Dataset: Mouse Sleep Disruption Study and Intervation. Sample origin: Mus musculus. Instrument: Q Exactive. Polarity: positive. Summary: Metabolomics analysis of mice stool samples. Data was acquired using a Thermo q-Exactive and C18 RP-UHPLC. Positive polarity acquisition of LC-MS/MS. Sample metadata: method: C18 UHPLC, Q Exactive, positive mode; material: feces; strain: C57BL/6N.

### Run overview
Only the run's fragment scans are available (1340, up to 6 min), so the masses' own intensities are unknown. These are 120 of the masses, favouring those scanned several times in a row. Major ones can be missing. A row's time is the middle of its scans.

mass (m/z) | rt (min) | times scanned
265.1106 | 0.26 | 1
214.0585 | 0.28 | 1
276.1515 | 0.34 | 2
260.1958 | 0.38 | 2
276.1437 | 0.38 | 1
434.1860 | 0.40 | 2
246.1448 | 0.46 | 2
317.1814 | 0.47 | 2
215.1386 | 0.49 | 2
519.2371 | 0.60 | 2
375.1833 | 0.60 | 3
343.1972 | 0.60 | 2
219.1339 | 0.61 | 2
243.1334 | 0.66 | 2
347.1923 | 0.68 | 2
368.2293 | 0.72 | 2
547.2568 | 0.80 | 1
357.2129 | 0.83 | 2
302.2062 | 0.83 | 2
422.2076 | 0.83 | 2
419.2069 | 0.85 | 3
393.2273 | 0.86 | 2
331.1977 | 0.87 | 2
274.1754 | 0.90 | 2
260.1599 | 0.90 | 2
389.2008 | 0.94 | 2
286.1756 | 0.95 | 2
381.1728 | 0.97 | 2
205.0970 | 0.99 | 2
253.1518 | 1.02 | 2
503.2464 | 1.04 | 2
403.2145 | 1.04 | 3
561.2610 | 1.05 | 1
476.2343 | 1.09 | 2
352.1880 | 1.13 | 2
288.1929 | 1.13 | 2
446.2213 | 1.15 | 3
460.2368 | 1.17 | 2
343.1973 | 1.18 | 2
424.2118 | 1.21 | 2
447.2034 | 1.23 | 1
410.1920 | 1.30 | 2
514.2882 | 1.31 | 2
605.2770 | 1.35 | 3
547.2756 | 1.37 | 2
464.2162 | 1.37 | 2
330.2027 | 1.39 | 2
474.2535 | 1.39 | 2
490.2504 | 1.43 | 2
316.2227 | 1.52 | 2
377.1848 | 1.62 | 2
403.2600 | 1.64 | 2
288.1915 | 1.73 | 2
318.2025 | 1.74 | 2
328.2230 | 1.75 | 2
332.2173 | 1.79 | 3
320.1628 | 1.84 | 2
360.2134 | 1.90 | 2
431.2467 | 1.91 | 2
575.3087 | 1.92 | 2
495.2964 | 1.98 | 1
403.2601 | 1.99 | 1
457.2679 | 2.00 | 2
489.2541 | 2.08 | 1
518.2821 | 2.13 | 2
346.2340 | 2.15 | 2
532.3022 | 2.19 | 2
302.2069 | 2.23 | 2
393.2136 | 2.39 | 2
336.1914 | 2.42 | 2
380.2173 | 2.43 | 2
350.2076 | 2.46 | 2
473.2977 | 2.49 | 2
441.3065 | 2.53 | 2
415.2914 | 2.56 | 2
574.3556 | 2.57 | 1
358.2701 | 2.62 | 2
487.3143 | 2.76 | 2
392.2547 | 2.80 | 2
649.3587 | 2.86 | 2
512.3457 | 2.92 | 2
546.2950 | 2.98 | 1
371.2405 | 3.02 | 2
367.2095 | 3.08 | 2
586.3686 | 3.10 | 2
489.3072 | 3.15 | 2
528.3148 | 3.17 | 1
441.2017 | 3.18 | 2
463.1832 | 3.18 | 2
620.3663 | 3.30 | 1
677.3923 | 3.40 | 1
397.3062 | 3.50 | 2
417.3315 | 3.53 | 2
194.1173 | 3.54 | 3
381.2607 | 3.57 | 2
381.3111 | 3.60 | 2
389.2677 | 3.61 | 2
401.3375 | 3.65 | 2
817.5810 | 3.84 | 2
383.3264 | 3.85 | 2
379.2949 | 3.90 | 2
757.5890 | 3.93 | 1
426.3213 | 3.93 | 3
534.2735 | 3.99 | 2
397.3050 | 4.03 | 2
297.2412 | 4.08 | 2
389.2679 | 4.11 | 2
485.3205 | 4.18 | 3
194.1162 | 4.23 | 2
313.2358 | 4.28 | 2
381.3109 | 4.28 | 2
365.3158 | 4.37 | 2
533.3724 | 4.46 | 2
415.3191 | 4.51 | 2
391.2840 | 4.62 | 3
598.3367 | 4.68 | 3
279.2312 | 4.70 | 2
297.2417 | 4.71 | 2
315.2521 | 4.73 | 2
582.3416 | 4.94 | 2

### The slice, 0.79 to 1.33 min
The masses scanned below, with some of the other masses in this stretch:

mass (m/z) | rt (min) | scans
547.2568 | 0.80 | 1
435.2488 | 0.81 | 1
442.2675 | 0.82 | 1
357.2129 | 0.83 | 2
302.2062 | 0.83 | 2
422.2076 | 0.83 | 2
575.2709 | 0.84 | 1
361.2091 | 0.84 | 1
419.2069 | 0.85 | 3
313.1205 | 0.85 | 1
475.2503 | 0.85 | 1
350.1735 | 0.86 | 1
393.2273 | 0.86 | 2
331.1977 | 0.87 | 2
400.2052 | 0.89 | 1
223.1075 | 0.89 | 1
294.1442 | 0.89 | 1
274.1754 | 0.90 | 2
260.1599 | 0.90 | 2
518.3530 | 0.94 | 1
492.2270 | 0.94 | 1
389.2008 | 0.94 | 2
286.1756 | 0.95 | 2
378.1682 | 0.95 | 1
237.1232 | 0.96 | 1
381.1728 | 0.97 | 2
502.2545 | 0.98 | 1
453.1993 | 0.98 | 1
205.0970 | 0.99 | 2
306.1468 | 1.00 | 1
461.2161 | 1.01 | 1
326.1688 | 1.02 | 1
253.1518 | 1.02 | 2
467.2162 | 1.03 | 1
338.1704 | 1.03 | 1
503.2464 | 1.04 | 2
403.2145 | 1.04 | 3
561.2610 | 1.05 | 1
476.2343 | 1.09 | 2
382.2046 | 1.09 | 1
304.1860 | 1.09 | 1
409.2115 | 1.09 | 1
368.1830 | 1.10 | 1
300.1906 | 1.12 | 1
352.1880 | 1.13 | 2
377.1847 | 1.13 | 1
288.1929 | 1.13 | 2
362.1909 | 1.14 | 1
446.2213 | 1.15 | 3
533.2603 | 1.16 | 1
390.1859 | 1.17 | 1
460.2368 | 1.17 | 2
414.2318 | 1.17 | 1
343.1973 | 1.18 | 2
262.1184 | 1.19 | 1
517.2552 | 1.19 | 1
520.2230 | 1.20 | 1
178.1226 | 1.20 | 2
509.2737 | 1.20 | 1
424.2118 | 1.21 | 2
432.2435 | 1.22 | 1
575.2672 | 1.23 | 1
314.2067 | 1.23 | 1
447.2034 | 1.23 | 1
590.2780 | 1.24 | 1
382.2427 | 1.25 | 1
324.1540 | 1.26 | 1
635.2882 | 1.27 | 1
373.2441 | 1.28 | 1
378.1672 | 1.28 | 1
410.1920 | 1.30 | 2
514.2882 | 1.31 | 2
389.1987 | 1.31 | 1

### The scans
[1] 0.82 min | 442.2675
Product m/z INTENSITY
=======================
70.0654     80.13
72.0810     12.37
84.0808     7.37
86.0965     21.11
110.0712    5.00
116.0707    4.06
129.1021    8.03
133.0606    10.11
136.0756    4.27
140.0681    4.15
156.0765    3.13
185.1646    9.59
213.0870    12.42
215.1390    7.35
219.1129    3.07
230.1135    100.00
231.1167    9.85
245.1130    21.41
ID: Ion formula probably C20H36N5O6+. This scan alone may not settle the call.
Annotated peaks:
70.0654 = C4H8N+
72.0810 = C4H10N+
84.0808 = C5H10N+
86.0965 = C5H12N+
110.0712 = C5H8N3+
116.0707 = C5H10NO2+
133.0606 = C4H9N2O3+
185.1646 = C10H21N2O+
213.0870 = C9H13N2O4+
215.1390 = C10H19N2O3+
230.1135 = C9H16N3O4+
245.1130 = C10H17N2O5+

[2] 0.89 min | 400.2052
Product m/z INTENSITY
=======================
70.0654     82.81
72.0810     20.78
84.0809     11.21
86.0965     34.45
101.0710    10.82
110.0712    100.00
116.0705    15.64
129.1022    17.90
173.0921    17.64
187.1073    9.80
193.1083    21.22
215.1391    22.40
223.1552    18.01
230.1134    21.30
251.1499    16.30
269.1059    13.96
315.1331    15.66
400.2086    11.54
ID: Ion formula probably C16H31N3NaO7+. Another ion of the same compound would help confirm this.
Annotated peaks:
70.0654 = C4H8N+
72.0810 = C4H10N+
84.0809 = C5H10N+
86.0965 = C5H12N+
101.0710 = C4H9N2O+
110.0712 = C5H8N3+
116.0705 = C5H10NO2+
173.0921 = C7H13N2O3+
187.1073 = C8H15N2O3+
215.1391 = C10H19N2O3+
230.1134 = C9H16N3O4+
251.1499 = C11H23O6+
400.2086 = C16H31N3NaO7+ precursor

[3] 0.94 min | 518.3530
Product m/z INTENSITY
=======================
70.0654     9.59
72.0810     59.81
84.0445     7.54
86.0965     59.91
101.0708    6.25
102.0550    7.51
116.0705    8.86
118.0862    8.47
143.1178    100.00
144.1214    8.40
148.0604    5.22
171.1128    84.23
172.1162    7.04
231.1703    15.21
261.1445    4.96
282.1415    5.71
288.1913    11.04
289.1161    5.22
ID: Small ions: 143.1178 C7H15N2O+, 118.0862 C5H12NO2+, 116.0705 C5H10NO2+, 102.0550 C4H8NO2+, 101.0708 C4H9N2O+, 86.0965 C5H12N+, 84.0445 C4H6NO+, 72.0810 C4H10N+, 70.0654 C4H8N+.

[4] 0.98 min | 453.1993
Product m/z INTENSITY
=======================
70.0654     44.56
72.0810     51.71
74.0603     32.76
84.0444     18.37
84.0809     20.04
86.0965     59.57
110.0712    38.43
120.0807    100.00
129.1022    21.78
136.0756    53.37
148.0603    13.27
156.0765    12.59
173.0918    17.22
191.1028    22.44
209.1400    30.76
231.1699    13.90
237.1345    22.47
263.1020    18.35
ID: Small ions: 173.0918 C7H13N2O3+, 156.0765 C6H10N3O2+, 86.0965 C5H12N+, 84.0809 C5H10N+, 84.0444 C4H6NO+, 74.0603 C3H8NO+, 72.0810 C4H10N+, 70.0654 C4H8N+.

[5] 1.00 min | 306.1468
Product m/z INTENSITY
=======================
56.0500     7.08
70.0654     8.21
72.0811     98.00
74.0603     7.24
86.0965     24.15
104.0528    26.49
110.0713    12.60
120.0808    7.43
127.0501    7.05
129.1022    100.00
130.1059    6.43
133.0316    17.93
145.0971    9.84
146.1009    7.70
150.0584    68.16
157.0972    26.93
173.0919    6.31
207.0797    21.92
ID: C12H24N3O4S+; most likely C12H23N3O4S as [M+H]+. No structure assigned. Class: Carboxylic acids and derivatives.
Annotated peaks:
56.0500 = C3H6N+
70.0654 = C4H8N+
72.0811 = C4H10N+
74.0603 = C3H8NO+
86.0965 = C5H12N+
104.0528 = C4H10NS+
110.0713 = C5H8N3+
127.0501 = C5H7N2O2+
133.0316 = C5H9O2S+
145.0971 = C6H13N2O2+
150.0584 = C5H12NO2S+
157.0972 = C7H13N2O2+
173.0919 = C7H13N2O3+
207.0797 = C7H15N2O3S+ loss of C5H9NO
Chance of each structure for C12H23N3O4S [M+H]+:
Val-Gly-Met, CSCCC(NC(=O)CNC(=O)C(N)C(C)C)C(=O)O (0.23)
Gly-Val-Met, CSCCC(NC(=O)C(NC(=O)CN)C(C)C)C(=O)O (0.10)
other (0.67)

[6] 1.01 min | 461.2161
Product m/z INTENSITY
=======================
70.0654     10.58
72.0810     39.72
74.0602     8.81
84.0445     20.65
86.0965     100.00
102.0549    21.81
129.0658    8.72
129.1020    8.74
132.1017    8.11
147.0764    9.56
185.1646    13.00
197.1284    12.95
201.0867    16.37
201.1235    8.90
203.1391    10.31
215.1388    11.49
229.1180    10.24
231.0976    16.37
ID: Small ions: 147.0764 C5H11N2O3+, 129.0658 C5H9N2O2+, 102.0549 C4H8NO2+, 86.0965 C5H12N+, 84.0445 C4H6NO+, 74.0602 C3H8NO+, 72.0810 C4H10N+, 70.0654 C4H8N+. Candidate ion formulas, none certain: C19H34N4O7P+, score 0.10.

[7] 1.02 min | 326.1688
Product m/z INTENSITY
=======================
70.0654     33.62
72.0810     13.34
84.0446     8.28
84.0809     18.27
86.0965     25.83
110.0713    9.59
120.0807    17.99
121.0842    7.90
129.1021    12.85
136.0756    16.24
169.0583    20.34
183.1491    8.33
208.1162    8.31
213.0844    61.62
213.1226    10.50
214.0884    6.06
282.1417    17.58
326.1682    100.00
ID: C13H25N3NaO5+; most likely C13H25N3O5 as [M+Na]+. No structure assigned.
Annotated peaks:
70.0654 = C4H8N+
72.0810 = C4H10N+
84.0446 = C4H6NO+
84.0809 = C5H10N+
86.0965 = C5H12N+
110.0713 = C5H8N3+
169.0583 = C5H10N2NaO3+
183.1491 = C10H19N2O+
213.0844 = C7H14N2NaO4+
213.1226 = C10H17N2O3+
282.1417 = C11H21N3NaO4+ loss of C2H4O
326.1682 = C13H25N3NaO5+ precursor

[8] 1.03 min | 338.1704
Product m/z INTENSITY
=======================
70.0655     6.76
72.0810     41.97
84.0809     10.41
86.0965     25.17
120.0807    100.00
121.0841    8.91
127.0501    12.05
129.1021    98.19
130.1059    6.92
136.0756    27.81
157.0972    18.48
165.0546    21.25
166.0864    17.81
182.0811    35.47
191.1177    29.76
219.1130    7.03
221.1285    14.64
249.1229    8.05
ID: C16H24N3O5+; most likely C16H23N3O5 as [M+H]+. No structure assigned.
Annotated peaks:
70.0655 = C4H8N+
72.0810 = C4H10N+
84.0809 = C5H10N+
86.0965 = C5H12N+
127.0501 = C5H7N2O2+
157.0972 = C7H13N2O2+
165.0546 = C9H9O3+
166.0864 = C9H12NO2+
182.0811 = C9H12NO3+
191.1177 = C11H15N2O+
219.1130 = C12H15N2O2+
221.1285 = C12H17N2O2+
249.1229 = C13H17N2O3+ loss of C3H7NO2
Chance of each structure for C16H23N3O5 [M+H]+:
Gly-Val-Tyr, CC(C)C(NC(=O)CN)C(=O)NC(Cc1ccc(O)cc1)C(=O)O (0.19)
Val-Gly-Tyr, CC(C)C(N)C(=O)NCC(=O)NC(Cc1ccc(O)cc1)C(=O)O (0.04)
other (0.77)

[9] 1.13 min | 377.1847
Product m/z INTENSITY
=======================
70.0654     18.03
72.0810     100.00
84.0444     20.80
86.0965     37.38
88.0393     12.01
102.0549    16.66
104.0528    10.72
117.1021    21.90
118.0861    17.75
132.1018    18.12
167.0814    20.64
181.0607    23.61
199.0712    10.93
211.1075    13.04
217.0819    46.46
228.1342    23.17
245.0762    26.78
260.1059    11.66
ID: C15H29N4O5S+; most likely C15H28N4O5S as [M+H]+. No structure assigned.
Annotated peaks:
70.0654 = C4H8N+
72.0810 = C4H10N+
84.0444 = C4H6NO+
86.0965 = C5H12N+
88.0393 = C3H6NO2+
102.0549 = C4H8NO2+
104.0528 = C4H10NS+
117.1021 = C5H13N2O+
118.0861 = C5H12NO2+
132.1018 = C6H14NO2+
167.0814 = C8H11N2O2+
181.0607 = C8H9N2O3+
199.0712 = C8H11N2O4+
211.1075 = C10H15N2O3+
217.0819 = C8H13N2O5+
228.1342 = C10H18N3O3+
260.1059 = C10H18N3O3S+

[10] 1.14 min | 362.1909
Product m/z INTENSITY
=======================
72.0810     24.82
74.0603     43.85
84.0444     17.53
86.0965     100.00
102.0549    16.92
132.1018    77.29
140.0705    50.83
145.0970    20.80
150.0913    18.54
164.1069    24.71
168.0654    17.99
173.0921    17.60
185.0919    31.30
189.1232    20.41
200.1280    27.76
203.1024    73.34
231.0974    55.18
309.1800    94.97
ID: C15H28N3O7+; most likely C15H27N3O7 as [M+H]+. No structure assigned.
Annotated peaks:
72.0810 = C4H10N+
74.0603 = C3H8NO+
84.0444 = C4H6NO+
86.0965 = C5H12N+
102.0549 = C4H8NO2+
132.1018 = C6H14NO2+
140.0705 = C7H10NO2+
145.0970 = C6H13N2O2+
150.0913 = C9H12NO+
164.1069 = C10H14NO+
168.0654 = C8H10NO3+
173.0921 = C7H13N2O3+
185.0919 = C8H13N2O3+
189.1232 = C8H17N2O3+
200.1280 = C10H18NO3+
203.1024 = C8H15N2O4+
231.0974 = C9H15N2O5+

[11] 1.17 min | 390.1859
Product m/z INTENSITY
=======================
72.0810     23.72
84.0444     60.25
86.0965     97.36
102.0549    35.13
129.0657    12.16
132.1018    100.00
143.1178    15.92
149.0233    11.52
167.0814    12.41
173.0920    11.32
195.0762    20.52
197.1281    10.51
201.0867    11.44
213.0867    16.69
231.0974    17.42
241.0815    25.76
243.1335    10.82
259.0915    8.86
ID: Tentatively Glu-Glu-Ile, CCC(C)C(NC(=O)C(CCC(=O)O)NC(=O)C(N)CCC(=O)O)C(=O)O or a related isomer (C16H27N3O8, [M+H]+).
Annotated peaks:
72.0810 = C4H10N+
84.0444 = C4H6NO+
86.0965 = C5H12N+
102.0549 = C4H8NO2+
129.0657 = C5H9N2O2+
132.1018 = C6H14NO2+
143.1178 = C7H15N2O+
149.0233 = C8H5O3+
167.0814 = C8H11N2O2+
173.0920 = C7H13N2O3+
195.0762 = C9H11N2O3+
197.1281 = C10H17N2O2+
201.0867 = C8H13N2O4+
213.0867 = C9H13N2O4+
231.0974 = C9H15N2O5+
241.0815 = C10H13N2O5+
243.1335 = C11H19N2O4+
259.0915 = C10H15N2O6+
Chance of each structure for C16H27N3O8 [M+H]+:
Glu-Glu-Ile, CCC(C)C(NC(=O)C(CCC(=O)O)NC(=O)C(N)CCC(=O)O)C(=O)O (0.11)
Glu-Glu-Leu, CC(C)CC(NC(=O)C(CCC(=O)O)NC(=O)C(N)CCC(=O)O)C(=O)O (0.08)
other (0.81)

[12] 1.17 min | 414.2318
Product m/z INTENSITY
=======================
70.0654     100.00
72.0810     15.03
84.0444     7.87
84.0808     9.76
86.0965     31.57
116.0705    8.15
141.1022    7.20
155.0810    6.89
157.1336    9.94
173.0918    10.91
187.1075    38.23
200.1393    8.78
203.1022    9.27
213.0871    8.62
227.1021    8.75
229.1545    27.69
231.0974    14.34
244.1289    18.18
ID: Ion formula probably C18H32N5O6+.
Annotated peaks:
70.0654 = C4H8N+
72.0810 = C4H10N+
84.0444 = C4H6NO+
84.0808 = C5H10N+
86.0965 = C5H12N+
116.0705 = C5H10NO2+
141.1022 = C7H13N2O+
155.0810 = C7H11N2O2+
157.1336 = C8H17N2O+
173.0918 = C7H13N2O3+
187.1075 = C8H15N2O3+
200.1393 = C9H18N3O2+
203.1022 = C8H15N2O4+
213.0871 = C9H13N2O4+
227.1021 = C10H15N2O4+
229.1545 = C11H21N2O3+
231.0974 = C9H15N2O5+
244.1289 = C10H18N3O4+

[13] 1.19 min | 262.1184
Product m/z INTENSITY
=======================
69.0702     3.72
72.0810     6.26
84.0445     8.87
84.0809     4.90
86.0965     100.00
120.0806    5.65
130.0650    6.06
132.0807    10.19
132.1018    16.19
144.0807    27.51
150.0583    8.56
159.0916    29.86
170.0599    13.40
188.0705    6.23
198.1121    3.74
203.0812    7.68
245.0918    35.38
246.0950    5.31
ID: [M+H]+ of C13H15N3O3; probably Trp-gly, NC(Cc1c[nH]c2ccccc12)C(=O)NCC(=O)O or a near isomer. Class: Carboxylic acids and derivatives.
Annotated peaks:
72.0810 = C4H10N+
84.0445 = C4H6NO+
84.0809 = C5H10N+
86.0965 = C5H12N+
130.0650 = C9H8N+
132.0807 = C9H10N+
144.0807 = C10H10N+
159.0916 = C10H11N2+
170.0599 = C11H8NO+ loss of C2H8N2O2
188.0705 = C11H10NO2+ loss of C2H6N2O
203.0812 = C11H11N2O2+ loss of C2H5NO
245.0918 = C13H13N2O3+ loss of NH3

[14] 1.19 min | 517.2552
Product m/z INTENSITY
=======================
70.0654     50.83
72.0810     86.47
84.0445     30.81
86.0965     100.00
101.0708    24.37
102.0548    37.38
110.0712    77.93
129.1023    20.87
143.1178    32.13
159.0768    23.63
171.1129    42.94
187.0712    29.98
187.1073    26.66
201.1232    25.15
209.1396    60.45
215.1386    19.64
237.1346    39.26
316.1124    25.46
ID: Small ions: 171.1129 C8H15N2O2+, 143.1178 C7H15N2O+, 110.0712 C5H8N3+, 102.0548 C4H8NO2+, 101.0708 C4H9N2O+, 86.0965 C5H12N+, 84.0445 C4H6NO+, 72.0810 C4H10N+, 70.0654 C4H8N+.

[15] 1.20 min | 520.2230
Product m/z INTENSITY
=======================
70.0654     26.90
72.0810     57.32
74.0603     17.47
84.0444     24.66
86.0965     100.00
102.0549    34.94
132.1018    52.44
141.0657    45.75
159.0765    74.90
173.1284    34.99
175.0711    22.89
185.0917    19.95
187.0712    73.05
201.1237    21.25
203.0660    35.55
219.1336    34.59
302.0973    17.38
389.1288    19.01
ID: C20H34N5O11+; most likely C20H33N5O11 as [M+H]+. No structure assigned.
Annotated peaks:
70.0654 = C4H8N+
72.0810 = C4H10N+
74.0603 = C3H8NO+
84.0444 = C4H6NO+
86.0965 = C5H12N+
102.0549 = C4H8NO2+
132.1018 = C6H14NO2+
141.0657 = C6H9N2O2+
159.0765 = C6H11N2O3+
173.1284 = C8H17N2O2+
175.0711 = C6H11N2O4+
185.0917 = C8H13N2O3+
187.0712 = C7H11N2O4+
201.1237 = C9H17N2O3+
203.0660 = C7H11N2O5+
219.1336 = C9H19N2O4+
302.0973 = C11H16N3O7+
389.1288 = C14H21N4O9+

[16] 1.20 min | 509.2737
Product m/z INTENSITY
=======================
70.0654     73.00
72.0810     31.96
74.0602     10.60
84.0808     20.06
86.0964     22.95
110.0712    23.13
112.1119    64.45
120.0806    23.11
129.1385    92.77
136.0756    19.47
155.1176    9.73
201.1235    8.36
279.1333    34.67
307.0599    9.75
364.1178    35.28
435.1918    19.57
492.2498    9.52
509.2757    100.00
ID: C28H37N4O5+; most likely C28H36N4O5 as [M+H]+. No structure assigned. This scan alone may not settle the call.
Annotated peaks:
70.0654 = C4H8N+
72.0810 = C4H10N+
74.0602 = C3H8NO+
84.0808 = C5H10N+
86.0964 = C5H12N+
110.0712 = C5H8N3+
112.1119 = C7H14N+
129.1385 = C7H17N2+
155.1176 = C8H15N2O+
201.1235 = C9H17N2O3+
279.1333 = C14H19N2O4+
307.0599 = C18H11O5+
364.1178 = C21H18NO5+
435.1918 = C25H27N2O5+ loss of C3H10N2
492.2498 = C28H34N3O5+ loss of NH3
509.2757 = C28H37N4O5+ precursor

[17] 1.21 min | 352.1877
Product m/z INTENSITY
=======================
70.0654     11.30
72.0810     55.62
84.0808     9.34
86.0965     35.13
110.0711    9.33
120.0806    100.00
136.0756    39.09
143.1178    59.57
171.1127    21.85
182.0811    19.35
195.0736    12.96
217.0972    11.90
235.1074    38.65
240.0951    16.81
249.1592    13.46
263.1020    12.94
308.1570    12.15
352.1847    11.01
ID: C17H26N3O5+; most likely C17H25N3O5 as [M+H]+. No structure assigned. This scan alone may not settle the call.
Annotated peaks:
70.0654 = C4H8N+
72.0810 = C4H10N+
84.0808 = C5H10N+
86.0965 = C5H12N+
110.0711 = C5H8N3+
143.1178 = C7H15N2O+
171.1127 = C8H15N2O2+
182.0811 = C9H12NO3+
217.0972 = C12H13N2O2+
235.1074 = C12H15N2O3+
249.1592 = C14H21N2O2+
263.1020 = C13H15N2O4+ loss of C4H11NO
352.1847 = C17H26N3O5+ precursor

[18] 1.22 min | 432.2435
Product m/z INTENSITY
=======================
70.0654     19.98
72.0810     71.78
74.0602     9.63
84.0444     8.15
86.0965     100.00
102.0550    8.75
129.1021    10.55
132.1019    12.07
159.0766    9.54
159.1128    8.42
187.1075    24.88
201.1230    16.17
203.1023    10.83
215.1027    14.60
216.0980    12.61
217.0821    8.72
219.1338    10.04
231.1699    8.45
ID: C18H34N5O7+; most likely C18H33N5O7 as [M+H]+. No structure assigned. This scan alone may not settle the call.
Annotated peaks:
70.0654 = C4H8N+
72.0810 = C4H10N+
74.0602 = C3H8NO+
84.0444 = C4H6NO+
86.0965 = C5H12N+
102.0550 = C4H8NO2+
132.1019 = C6H14NO2+
159.0766 = C6H11N2O3+
159.1128 = C7H15N2O2+
187.1075 = C8H15N2O3+
201.1230 = C9H17N2O3+
203.1023 = C8H15N2O4+
215.1027 = C9H15N2O4+
216.0980 = C8H14N3O4+
217.0821 = C8H13N2O5+
219.1338 = C9H19N2O4+
231.1699 = C11H23N2O3+

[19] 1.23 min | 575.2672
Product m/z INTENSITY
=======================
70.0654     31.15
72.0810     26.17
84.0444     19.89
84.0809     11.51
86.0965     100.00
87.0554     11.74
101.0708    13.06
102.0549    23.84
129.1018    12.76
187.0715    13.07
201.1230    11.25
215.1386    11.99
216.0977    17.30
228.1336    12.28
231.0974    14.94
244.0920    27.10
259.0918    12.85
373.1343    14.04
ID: Ion formula probably C23H39N6O11+. Another ion of the same compound would help confirm this.
Annotated peaks:
70.0654 = C4H8N+
72.0810 = C4H10N+
84.0444 = C4H6NO+
84.0809 = C5H10N+
86.0965 = C5H12N+
87.0554 = C3H7N2O+
101.0708 = C4H9N2O+
102.0549 = C4H8NO2+
187.0715 = C7H11N2O4+
201.1230 = C9H17N2O3+
215.1386 = C10H19N2O3+
216.0977 = C8H14N3O4+
228.1336 = C10H18N3O3+
231.0974 = C9H15N2O5+
244.0920 = C9H14N3O5+
259.0918 = C10H15N2O6+
373.1343 = C14H21N4O8+

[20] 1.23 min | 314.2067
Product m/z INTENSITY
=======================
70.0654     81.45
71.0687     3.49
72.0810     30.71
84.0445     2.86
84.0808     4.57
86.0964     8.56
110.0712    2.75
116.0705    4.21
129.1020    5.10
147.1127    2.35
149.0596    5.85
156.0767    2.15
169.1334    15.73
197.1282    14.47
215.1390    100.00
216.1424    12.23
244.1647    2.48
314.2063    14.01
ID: Tentatively Val-Pro-Val, CC(C)C(N)C(=O)N1CCCC1C(=O)NC(C(=O)O)C(C)C or a related isomer (C15H27N3O4, [M+H]+).
Annotated peaks:
70.0654 = C4H8N+
72.0810 = C4H10N+
84.0808 = C5H10N+
86.0964 = C5H12N+
116.0705 = C5H10NO2+
149.0596 = C9H9O2+
169.1334 = C9H17N2O+
197.1282 = C10H17N2O2+
215.1390 = C10H19N2O3+ loss of C5H9NO
314.2063 = C15H28N3O4+ precursor

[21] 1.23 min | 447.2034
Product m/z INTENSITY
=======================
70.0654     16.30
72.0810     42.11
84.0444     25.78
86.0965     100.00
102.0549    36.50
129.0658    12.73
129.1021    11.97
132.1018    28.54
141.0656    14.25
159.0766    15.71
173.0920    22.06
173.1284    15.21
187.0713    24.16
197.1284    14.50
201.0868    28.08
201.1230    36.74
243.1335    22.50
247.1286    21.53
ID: Small ions: 173.0920 C7H13N2O3+, 141.0656 C6H9N2O2+, 129.0658 C5H9N2O2+, 102.0549 C4H8NO2+, 86.0965 C5H12N+, 84.0444 C4H6NO+, 72.0810 C4H10N+, 70.0654 C4H8N+.

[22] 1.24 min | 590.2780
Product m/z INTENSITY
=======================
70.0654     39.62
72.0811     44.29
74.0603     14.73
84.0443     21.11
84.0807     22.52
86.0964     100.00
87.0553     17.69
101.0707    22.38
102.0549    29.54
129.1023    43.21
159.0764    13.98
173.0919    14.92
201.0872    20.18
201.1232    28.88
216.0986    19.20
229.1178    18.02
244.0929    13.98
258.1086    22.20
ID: Small ions: 173.0919 C7H13N2O3+, 159.0764 C6H11N2O3+, 102.0549 C4H8NO2+, 101.0707 C4H9N2O+, 87.0553 C3H7N2O+, 86.0964 C5H12N+, 84.0807 C5H10N+, 84.0443 C4H6NO+, 74.0603 C3H8NO+, 72.0811 C4H10N+, 70.0654 C4H8N+.

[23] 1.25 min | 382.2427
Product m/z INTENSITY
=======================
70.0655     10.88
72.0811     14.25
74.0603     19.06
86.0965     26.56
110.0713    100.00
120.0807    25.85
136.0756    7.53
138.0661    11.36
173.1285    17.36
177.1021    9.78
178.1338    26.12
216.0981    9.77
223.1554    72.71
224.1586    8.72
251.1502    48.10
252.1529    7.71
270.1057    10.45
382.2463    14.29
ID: Tentatively CCC(C)C(NC(=O)C(Cc1cnc[nH]1)NC(=O)C(N)CC(C)C)C(=O)O or a related isomer (C18H31N5O4, [M+H]+). Class: Polypeptides.
Annotated peaks:
70.0655 = C4H8N+
72.0811 = C4H10N+
74.0603 = C3H8NO+
86.0965 = C5H12N+
110.0713 = C5H8N3+
138.0661 = C6H8N3O+
173.1285 = C8H17N2O2+
177.1021 = C10H13N2O+
178.1338 = C10H16N3+
216.0981 = C8H14N3O4+
223.1554 = C11H19N4O+
251.1502 = C12H19N4O2+
382.2463 = C18H32N5O4+ precursor

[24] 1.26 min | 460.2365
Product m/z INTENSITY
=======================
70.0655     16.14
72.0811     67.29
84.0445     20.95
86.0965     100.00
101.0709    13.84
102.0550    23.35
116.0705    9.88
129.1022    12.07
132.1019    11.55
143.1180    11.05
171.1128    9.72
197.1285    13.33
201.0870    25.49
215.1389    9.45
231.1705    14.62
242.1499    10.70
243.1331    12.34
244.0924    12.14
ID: C19H34N5O8+; most likely C19H33N5O8 as [M+H]+. No structure assigned.
Annotated peaks:
70.0655 = C4H8N+
72.0811 = C4H10N+
84.0445 = C4H6NO+
86.0965 = C5H12N+
101.0709 = C4H9N2O+
102.0550 = C4H8NO2+
116.0705 = C5H10NO2+
132.1019 = C6H14NO2+
143.1180 = C7H15N2O+
171.1128 = C8H15N2O2+
197.1285 = C10H17N2O2+
201.0870 = C8H13N2O4+
215.1389 = C10H19N2O3+
231.1705 = C11H23N2O3+
242.1499 = C11H20N3O3+
243.1331 = C11H19N2O4+
244.0924 = C9H14N3O5+

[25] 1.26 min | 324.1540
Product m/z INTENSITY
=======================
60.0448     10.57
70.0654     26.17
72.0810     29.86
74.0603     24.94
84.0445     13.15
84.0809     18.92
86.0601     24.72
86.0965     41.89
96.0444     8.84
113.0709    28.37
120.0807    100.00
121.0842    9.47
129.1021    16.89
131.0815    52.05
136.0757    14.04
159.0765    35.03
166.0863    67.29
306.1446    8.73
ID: Tentatively Gly-Thr-Phe, CC(O)C(NC(=O)CN)C(=O)NC(Cc1ccccc1)C(=O)O or a related isomer (C15H21N3O5, [M+H]+). Class: Carboxylic acids and derivatives.
Annotated peaks:
60.0448 = C2H6NO+
70.0654 = C4H8N+
72.0810 = C4H10N+
74.0603 = C3H8NO+
84.0445 = C4H6NO+
84.0809 = C5H10N+
86.0601 = C4H8NO+
86.0965 = C5H12N+
96.0444 = C5H6NO+
113.0709 = C5H9N2O+
131.0815 = C5H11N2O2+
159.0765 = C6H11N2O3+
166.0863 = C9H12NO2+
306.1446 = C15H20N3O4+ loss of H2O

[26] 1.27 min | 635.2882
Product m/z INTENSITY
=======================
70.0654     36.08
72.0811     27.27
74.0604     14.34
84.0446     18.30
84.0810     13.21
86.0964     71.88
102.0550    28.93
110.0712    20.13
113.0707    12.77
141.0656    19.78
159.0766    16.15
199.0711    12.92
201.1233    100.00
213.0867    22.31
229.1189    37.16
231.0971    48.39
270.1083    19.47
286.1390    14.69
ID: Ion formula probably C25H43N6O13+. Another ion of the same compound would help confirm this.
Annotated peaks:
70.0654 = C4H8N+
72.0811 = C4H10N+
74.0604 = C3H8NO+
84.0446 = C4H6NO+
84.0810 = C5H10N+
86.0964 = C5H12N+
102.0550 = C4H8NO2+
110.0712 = C5H8N3+
113.0707 = C5H9N2O+
141.0656 = C6H9N2O2+
159.0766 = C6H11N2O3+
199.0711 = C8H11N2O4+
201.1233 = C9H17N2O3+
213.0867 = C9H13N2O4+
231.0971 = C9H15N2O5+
270.1083 = C11H16N3O5+
286.1390 = C12H20N3O5+

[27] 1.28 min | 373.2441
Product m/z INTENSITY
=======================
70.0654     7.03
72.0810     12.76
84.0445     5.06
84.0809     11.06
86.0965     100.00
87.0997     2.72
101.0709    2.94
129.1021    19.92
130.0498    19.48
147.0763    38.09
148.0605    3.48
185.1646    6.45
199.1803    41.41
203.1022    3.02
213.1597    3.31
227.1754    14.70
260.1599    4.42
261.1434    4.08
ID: Tentatively Ile-Ile-Gln, CCC(C)C(N)C(=O)NC(C(=O)NC(CCC(N)=O)C(=O)O)C(C)CC or a related isomer (C17H32N4O5, [M+H]+). Class: Polypeptides.
Annotated peaks:
70.0654 = C4H8N+
72.0810 = C4H10N+
84.0445 = C4H6NO+
84.0809 = C5H10N+
86.0965 = C5H12N+
130.0498 = C5H8NO3+
147.0763 = C5H11N2O3+
185.1646 = C10H21N2O+
199.1803 = C11H23N2O+
227.1754 = C12H23N2O2+
260.1599 = C11H22N3O4+
261.1434 = C11H21N2O5+
Chance of each structure for C17H32N4O5 [M+H]+:
Ile-Ile-Gln, CCC(C)C(N)C(=O)NC(C(=O)NC(CCC(N)=O)C(=O)O)C(C)CC (0.12)
Ile-Leu-Gln, CCC(C)C(N)C(=O)NC(CC(C)C)C(=O)NC(CCC(N)=O)C(=O)O (0.04)
Leu-Leu-Gln, CC(C)CC(N)C(=O)NC(CC(C)C)C(=O)NC(CCC(N)=O)C(=O)O (0.03)
other (0.81)

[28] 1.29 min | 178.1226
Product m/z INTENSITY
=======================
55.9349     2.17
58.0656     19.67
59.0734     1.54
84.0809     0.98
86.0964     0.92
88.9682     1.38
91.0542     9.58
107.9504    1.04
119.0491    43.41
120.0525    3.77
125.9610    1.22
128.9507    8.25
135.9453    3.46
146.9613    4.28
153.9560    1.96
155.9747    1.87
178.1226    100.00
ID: [M]+ of C11H16NO, probably trimethyl(phenacyl)azanium, C[N+](C)(C)CC(=O)c1ccccc1.
Annotated peaks:
58.0656 = C3H8N+ dimethyliminium
91.0542 = C7H7+ loss of C4H9NO
119.0491 = C8H7O+ from *CC(=O)c1ccccc1
178.1226 = C11H16NO+ precursor
Chance of each structure for C11H16NO [M]+:
trimethyl(phenacyl)azanium, C[N+](C)(C)CC(=O)c1ccccc1 (0.75)
other (0.25)

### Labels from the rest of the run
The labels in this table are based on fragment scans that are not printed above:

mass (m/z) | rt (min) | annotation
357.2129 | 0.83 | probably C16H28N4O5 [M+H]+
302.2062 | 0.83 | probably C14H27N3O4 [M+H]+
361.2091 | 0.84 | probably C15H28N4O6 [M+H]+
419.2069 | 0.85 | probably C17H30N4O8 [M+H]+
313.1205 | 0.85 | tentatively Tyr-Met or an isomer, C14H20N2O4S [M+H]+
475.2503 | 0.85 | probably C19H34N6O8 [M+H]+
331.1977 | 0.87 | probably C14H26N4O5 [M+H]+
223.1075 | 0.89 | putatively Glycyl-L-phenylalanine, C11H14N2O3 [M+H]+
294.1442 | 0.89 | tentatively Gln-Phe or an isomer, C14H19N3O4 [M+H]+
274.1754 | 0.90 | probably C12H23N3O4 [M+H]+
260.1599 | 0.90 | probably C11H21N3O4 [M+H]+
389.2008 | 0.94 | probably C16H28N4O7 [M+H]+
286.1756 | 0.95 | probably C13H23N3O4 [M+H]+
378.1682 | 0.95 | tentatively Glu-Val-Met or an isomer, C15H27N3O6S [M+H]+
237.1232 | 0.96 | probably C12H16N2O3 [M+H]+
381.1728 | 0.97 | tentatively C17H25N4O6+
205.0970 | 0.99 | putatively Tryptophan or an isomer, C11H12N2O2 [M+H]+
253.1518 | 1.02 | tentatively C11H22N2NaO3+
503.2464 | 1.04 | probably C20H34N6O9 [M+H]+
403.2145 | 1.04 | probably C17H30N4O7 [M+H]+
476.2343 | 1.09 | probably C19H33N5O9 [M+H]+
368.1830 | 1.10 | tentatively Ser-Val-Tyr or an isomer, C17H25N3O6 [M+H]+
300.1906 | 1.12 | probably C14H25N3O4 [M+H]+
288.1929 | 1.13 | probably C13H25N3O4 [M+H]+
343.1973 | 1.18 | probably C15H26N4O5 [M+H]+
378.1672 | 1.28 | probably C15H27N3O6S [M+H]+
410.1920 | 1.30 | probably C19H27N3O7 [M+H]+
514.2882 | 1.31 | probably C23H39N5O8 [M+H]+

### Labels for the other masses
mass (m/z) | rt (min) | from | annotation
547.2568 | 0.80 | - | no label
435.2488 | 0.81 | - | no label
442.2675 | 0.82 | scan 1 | tentatively C20H36N5O6+
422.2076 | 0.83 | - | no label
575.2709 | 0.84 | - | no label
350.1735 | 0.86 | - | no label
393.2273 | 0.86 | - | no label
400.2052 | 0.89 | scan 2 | tentatively C16H31N3NaO7+
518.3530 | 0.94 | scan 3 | no label
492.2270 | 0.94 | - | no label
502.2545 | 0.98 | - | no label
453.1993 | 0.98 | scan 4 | no label
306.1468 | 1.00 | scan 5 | probably C12H23N3O4S [M+H]+
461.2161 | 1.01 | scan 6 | no label
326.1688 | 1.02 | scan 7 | probably C13H25N3O5 [M+Na]+
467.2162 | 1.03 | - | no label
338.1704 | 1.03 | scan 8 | probably C16H23N3O5 [M+H]+
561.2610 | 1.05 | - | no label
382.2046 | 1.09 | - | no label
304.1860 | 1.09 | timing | probably [M+H]+ of the molecule that gives 326.1688 (C13H25N3O5)
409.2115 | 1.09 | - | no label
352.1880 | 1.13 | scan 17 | probably C17H25N3O5 [M+H]+
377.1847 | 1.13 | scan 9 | probably C15H28N4O5S [M+H]+
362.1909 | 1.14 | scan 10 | probably C15H27N3O7 [M+H]+
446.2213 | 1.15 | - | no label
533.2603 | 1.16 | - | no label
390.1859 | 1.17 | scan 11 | tentatively Glu-Glu-Ile or an isomer, C16H27N3O8 [M+H]+
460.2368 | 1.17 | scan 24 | probably C19H33N5O8 [M+H]+
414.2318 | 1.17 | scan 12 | tentatively C18H32N5O6+
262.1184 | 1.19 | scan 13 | likely Trp-gly or an isomer, C13H15N3O3 [M+H]+
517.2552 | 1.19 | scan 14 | no label
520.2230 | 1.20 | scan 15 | probably C20H33N5O11 [M+H]+
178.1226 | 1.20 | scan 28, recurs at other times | likely trimethyl(phenacyl)azanium, C11H16NO [M]+ (perhaps background, or a peak's tail)
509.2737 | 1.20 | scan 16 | probably C28H36N4O5 [M+H]+
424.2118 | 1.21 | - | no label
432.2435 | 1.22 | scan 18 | probably C18H33N5O7 [M+H]+
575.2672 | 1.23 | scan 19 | tentatively C23H39N6O11+
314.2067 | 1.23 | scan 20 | tentatively Val-Pro-Val or an isomer, C15H27N3O4 [M+H]+
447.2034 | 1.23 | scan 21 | no label
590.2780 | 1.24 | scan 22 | no label
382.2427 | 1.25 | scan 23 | tentatively CCC(C)C(NC(=O)C(Cc1cnc[nH]1)NC(=O)C(N)CC(C)C)C(=O)O or an isomer, C18H31N5O4 [M+H]+
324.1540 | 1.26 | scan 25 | tentatively Gly-Thr-Phe or an isomer, C15H21N3O5 [M+H]+
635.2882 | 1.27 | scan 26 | tentatively C25H43N6O13+
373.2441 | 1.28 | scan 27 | tentatively Ile-Ile-Gln or an isomer, C17H32N4O5 [M+H]+
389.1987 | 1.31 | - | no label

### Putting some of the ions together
- At 1.02 min, 2 masses probably come from one molecule, C13H25N3O5: 326.1688 [M+Na]+ and 304.1860 [M+H]+.